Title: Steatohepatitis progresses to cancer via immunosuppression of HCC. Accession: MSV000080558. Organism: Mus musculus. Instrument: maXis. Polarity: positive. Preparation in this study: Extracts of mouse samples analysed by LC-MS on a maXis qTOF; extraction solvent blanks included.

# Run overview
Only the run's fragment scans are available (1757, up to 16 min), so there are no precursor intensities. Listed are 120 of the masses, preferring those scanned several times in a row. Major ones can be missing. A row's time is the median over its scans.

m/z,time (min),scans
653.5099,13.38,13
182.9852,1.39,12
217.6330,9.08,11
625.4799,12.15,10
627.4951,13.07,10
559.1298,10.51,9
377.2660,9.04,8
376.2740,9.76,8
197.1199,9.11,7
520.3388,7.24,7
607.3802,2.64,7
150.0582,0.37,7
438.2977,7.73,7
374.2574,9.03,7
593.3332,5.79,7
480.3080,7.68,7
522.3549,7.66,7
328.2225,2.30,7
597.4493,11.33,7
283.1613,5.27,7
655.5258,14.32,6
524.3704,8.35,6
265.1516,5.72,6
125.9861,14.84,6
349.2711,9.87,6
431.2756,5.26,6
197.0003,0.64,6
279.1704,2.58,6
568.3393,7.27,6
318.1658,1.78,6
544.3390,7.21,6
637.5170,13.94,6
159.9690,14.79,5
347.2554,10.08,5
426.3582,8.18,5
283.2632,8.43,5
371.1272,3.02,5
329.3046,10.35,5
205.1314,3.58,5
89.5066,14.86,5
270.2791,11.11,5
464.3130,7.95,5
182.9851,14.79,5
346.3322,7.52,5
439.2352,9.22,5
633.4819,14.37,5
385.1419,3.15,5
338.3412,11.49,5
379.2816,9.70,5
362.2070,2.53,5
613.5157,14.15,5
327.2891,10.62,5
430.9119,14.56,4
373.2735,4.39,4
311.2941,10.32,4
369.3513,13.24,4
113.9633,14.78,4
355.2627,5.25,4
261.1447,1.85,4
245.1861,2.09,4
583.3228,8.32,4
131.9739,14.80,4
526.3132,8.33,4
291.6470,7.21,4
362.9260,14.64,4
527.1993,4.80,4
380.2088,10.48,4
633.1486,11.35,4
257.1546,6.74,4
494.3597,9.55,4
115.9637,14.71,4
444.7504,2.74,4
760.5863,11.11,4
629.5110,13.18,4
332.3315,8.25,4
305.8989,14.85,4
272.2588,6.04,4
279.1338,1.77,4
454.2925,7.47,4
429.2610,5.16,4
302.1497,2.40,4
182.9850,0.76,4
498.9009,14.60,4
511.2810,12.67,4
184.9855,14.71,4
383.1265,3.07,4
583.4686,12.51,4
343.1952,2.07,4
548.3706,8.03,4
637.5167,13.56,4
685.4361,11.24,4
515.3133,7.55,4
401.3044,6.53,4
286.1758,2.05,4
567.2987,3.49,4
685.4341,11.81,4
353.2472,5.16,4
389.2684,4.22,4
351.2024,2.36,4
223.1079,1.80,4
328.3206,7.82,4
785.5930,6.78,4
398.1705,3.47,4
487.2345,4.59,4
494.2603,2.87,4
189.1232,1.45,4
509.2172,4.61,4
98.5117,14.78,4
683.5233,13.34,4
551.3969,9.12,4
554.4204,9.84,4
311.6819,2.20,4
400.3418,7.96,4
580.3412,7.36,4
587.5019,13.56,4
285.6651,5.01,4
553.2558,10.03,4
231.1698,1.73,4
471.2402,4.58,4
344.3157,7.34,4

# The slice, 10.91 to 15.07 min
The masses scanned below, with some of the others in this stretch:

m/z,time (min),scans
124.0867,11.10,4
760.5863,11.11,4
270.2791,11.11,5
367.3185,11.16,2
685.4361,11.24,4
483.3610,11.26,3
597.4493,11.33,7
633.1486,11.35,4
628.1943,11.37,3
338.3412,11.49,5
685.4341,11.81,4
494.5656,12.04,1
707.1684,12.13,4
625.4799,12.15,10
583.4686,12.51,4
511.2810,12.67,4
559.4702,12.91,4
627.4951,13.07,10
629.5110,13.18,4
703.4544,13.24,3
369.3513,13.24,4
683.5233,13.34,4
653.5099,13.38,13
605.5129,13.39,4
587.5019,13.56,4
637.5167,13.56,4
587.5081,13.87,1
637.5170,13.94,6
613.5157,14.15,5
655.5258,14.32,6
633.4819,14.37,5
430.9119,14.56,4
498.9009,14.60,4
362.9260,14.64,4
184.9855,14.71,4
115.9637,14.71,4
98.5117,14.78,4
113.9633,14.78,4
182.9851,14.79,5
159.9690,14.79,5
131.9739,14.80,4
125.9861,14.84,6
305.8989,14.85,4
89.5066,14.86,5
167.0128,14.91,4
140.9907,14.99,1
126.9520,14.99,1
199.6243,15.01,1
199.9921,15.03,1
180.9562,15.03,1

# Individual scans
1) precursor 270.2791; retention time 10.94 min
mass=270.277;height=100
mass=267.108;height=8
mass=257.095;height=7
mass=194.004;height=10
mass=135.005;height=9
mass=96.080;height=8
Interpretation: Tentative composition C17H36NO+. This scan alone may not settle the call.

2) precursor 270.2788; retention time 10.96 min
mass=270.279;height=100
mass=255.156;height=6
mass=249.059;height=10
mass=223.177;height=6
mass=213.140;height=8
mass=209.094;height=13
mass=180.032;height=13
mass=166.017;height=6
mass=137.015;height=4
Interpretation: Tentative composition C17H36NO+.

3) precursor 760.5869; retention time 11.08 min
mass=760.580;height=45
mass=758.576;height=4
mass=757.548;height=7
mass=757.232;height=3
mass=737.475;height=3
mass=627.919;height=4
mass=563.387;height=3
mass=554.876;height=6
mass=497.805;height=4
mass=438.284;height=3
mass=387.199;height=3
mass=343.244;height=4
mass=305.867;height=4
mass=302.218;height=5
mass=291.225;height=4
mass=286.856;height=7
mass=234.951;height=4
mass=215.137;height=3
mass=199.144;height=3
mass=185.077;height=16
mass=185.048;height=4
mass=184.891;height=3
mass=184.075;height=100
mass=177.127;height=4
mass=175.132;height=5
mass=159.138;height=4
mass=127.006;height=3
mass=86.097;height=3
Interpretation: Likely the lipid PC 34:1 (C42H82NO8P, [M+H]+).
Peak formulas, by exact mass:
- 184.075 C12H10NO+
- 177.127 C12H17O+
- 175.132 C9H19O3+

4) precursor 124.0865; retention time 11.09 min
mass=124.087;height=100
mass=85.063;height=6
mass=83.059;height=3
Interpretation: Composition C6H10N3+; not identified further. This scan alone may not settle the call.

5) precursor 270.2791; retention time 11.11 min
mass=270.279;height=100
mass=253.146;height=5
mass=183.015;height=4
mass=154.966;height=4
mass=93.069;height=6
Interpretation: Tentative composition C17H36NO+.

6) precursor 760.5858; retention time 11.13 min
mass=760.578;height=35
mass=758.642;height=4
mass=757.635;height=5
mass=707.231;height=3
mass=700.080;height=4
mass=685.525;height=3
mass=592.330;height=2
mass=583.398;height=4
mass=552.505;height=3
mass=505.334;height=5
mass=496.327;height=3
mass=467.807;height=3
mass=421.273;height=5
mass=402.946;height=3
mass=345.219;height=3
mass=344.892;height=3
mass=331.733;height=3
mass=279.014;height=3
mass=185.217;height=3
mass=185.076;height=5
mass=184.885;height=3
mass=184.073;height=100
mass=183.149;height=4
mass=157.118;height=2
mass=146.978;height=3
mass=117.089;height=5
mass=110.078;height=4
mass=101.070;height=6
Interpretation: Likely the lipid PC 34:1 (C42H82NO8P, [M+H]+).
Peak formulas, by exact mass:
- 760.578 C42H83NO8P+ (precursor)
- 184.073 C5H15NO4P+

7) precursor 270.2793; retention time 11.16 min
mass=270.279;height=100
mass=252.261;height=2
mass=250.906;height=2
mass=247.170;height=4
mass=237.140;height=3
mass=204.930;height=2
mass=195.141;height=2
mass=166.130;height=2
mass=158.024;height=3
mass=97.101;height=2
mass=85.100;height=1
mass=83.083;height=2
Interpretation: Tentative composition C17H36NO+.

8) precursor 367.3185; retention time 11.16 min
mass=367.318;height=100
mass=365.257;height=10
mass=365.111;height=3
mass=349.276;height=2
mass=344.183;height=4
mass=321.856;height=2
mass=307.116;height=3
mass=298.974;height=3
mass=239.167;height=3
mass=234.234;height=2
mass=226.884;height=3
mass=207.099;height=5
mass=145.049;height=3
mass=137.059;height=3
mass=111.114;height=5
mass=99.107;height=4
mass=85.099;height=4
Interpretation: Tentative composition C21H44NaO3+. This scan alone may not settle the call.

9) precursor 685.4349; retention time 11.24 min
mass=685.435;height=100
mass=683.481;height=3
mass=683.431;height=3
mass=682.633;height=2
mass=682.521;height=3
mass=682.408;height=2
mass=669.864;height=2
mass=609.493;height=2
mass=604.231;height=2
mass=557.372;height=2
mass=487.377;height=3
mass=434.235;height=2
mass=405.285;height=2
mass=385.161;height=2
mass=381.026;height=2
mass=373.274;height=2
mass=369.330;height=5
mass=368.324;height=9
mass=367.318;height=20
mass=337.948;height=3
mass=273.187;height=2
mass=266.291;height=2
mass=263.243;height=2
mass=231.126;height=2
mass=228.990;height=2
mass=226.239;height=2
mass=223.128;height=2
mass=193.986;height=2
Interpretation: Composition C42H63NaO4P+; not identified further. This ion alone may not settle the call.

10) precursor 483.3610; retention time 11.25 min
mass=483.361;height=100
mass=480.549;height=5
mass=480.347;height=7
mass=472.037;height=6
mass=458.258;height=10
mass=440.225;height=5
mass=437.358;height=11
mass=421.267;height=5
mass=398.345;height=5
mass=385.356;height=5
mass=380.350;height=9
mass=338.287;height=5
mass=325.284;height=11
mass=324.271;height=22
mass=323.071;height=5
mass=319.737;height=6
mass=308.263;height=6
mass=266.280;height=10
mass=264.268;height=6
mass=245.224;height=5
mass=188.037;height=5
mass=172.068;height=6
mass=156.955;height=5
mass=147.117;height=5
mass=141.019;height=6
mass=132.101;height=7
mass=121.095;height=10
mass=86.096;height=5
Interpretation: Low-mass fragments fit 147.117 C11H15+, 141.019 C6H5O4+, 86.096 C5H12N+.

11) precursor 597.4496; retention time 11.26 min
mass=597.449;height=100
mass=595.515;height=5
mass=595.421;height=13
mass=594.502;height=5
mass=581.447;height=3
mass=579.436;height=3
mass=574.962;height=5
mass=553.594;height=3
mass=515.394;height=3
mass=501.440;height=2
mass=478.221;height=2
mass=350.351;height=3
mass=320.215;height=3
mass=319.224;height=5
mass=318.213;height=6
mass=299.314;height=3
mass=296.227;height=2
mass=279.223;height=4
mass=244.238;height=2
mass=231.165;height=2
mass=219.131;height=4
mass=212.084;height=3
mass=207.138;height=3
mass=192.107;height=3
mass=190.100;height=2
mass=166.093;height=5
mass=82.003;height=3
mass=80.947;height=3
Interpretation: Tentative composition C36H62NaO5+. This ion alone may not settle the call.

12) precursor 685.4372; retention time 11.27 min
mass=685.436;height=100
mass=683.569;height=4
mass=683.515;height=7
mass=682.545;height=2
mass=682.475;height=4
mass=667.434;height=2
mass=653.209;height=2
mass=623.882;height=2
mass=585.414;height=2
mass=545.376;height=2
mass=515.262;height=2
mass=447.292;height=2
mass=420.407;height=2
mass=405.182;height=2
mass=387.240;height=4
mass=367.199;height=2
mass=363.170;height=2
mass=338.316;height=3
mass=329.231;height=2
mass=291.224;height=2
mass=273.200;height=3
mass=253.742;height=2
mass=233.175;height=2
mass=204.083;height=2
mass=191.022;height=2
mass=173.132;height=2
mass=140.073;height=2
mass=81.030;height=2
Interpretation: Composition C42H63NaO4P+; not identified further. This ion alone may not settle the call.

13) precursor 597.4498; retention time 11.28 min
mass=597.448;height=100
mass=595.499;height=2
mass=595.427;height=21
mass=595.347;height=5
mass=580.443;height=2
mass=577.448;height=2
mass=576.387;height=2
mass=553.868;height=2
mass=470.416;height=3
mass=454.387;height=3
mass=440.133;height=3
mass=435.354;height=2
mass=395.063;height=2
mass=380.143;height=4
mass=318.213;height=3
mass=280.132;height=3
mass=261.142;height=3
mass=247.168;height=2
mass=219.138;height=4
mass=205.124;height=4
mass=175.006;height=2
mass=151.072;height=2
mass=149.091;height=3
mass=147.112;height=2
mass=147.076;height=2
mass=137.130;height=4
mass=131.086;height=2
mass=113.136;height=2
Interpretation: Tentative composition C36H62NaO5+. This ion alone may not settle the call.

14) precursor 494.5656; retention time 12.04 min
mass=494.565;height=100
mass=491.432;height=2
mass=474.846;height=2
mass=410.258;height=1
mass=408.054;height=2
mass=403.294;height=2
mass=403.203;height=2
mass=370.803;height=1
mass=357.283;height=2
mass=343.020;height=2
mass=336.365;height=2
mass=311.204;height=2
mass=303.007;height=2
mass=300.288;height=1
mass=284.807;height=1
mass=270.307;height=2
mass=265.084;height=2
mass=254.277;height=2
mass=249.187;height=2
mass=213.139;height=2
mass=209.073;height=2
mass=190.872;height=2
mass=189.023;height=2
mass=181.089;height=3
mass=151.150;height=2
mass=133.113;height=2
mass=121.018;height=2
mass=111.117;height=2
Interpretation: Tentative composition C34H72N+.

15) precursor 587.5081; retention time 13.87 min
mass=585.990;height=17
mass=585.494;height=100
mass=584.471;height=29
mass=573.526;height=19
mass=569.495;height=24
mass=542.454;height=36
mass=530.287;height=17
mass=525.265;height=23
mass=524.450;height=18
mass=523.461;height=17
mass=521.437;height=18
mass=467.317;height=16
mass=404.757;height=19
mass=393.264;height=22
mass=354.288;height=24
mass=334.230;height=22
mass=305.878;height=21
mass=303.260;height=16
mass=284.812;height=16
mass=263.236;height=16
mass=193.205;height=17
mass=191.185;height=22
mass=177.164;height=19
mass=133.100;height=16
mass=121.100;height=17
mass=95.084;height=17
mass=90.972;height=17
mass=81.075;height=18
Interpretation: Losses from the precursor: H2O to 569.495. Low-mass fragments fit 121.100 C9H13+.

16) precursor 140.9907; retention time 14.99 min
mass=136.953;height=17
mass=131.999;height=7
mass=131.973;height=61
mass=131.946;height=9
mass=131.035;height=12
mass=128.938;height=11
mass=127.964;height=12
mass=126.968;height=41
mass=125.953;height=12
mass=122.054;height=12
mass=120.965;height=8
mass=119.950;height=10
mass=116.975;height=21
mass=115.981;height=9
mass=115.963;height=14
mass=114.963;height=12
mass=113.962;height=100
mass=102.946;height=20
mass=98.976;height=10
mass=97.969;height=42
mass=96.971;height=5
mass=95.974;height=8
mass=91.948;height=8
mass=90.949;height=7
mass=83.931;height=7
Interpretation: Likely inorganic or metal-containing ion.

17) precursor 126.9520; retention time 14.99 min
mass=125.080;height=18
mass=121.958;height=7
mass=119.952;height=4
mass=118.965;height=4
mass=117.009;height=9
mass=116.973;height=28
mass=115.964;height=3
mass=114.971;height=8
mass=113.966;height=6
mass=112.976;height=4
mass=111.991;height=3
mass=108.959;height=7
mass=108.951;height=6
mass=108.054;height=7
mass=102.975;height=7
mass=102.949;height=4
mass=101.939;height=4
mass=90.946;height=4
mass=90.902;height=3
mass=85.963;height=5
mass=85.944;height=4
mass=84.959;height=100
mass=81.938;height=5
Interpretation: Likely inorganic or metal-containing ion.

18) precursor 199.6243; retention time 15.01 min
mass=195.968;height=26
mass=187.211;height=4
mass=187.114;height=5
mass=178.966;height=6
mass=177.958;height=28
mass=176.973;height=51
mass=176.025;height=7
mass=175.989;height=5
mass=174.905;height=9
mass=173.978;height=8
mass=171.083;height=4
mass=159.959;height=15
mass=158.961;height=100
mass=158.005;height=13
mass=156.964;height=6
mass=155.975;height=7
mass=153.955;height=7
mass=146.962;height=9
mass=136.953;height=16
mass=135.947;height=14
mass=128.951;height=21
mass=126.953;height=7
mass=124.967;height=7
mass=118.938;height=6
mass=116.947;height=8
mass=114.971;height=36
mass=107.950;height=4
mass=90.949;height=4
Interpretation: Likely inorganic or metal-containing ion.

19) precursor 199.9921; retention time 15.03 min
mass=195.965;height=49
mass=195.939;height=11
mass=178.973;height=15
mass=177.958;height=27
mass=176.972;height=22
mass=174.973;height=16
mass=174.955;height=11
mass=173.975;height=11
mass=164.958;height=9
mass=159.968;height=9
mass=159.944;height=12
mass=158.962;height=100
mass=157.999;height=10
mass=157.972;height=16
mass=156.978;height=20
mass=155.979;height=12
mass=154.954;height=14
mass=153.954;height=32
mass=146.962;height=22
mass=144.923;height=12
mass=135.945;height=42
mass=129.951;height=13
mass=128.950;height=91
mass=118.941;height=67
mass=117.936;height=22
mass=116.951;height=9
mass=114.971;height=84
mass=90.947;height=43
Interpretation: Likely inorganic or metal-containing ion.

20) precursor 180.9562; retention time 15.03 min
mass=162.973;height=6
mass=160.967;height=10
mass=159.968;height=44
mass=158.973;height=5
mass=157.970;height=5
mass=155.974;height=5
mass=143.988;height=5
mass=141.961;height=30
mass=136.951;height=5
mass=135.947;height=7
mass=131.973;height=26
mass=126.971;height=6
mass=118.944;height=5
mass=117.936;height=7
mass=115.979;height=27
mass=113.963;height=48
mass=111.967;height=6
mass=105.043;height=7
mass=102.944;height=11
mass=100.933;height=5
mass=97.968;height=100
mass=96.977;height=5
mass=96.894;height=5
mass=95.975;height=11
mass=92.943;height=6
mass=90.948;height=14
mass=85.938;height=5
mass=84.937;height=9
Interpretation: Likely inorganic or metal-containing ion.

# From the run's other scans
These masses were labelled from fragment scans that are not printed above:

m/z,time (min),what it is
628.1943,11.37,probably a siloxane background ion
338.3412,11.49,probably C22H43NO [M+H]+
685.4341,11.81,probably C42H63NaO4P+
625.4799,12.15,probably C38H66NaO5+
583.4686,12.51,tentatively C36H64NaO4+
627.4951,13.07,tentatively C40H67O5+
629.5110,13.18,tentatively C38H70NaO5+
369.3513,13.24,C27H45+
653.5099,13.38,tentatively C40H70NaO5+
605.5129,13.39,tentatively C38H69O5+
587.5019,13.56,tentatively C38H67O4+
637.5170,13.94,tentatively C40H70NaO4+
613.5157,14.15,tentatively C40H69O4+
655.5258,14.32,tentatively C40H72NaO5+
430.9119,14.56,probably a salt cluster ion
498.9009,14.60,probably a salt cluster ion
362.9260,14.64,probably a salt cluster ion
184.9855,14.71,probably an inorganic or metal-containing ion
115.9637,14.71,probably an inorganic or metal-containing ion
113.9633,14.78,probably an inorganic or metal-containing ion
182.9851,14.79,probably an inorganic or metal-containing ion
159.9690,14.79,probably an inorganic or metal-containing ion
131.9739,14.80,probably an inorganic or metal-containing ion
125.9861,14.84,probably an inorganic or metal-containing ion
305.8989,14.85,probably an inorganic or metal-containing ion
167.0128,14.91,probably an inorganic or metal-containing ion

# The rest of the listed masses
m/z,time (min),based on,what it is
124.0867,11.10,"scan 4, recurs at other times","probably C6H10N3+ (perhaps background, or a peak's tail)"
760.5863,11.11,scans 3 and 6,"likely PC 34:1, C42H82NO8P [M+H]+"
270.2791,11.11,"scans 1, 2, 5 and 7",tentatively C17H36NO+
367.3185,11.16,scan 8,tentatively C21H44NaO3+
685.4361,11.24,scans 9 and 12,probably C42H63NaO4P+
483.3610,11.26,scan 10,unknown
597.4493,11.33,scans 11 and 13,tentatively C36H62NaO5+
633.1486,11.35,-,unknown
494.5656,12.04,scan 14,tentatively C34H72N+
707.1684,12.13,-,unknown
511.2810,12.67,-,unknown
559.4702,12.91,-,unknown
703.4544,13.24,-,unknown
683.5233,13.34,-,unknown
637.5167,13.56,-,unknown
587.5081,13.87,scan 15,unknown
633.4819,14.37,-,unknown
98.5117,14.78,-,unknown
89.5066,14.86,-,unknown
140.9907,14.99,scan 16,probably an inorganic or metal-containing ion
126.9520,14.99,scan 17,probably an inorganic or metal-containing ion
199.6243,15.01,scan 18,probably an inorganic or metal-containing ion
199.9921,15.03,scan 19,probably an inorganic or metal-containing ion
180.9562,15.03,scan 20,probably an inorganic or metal-containing ion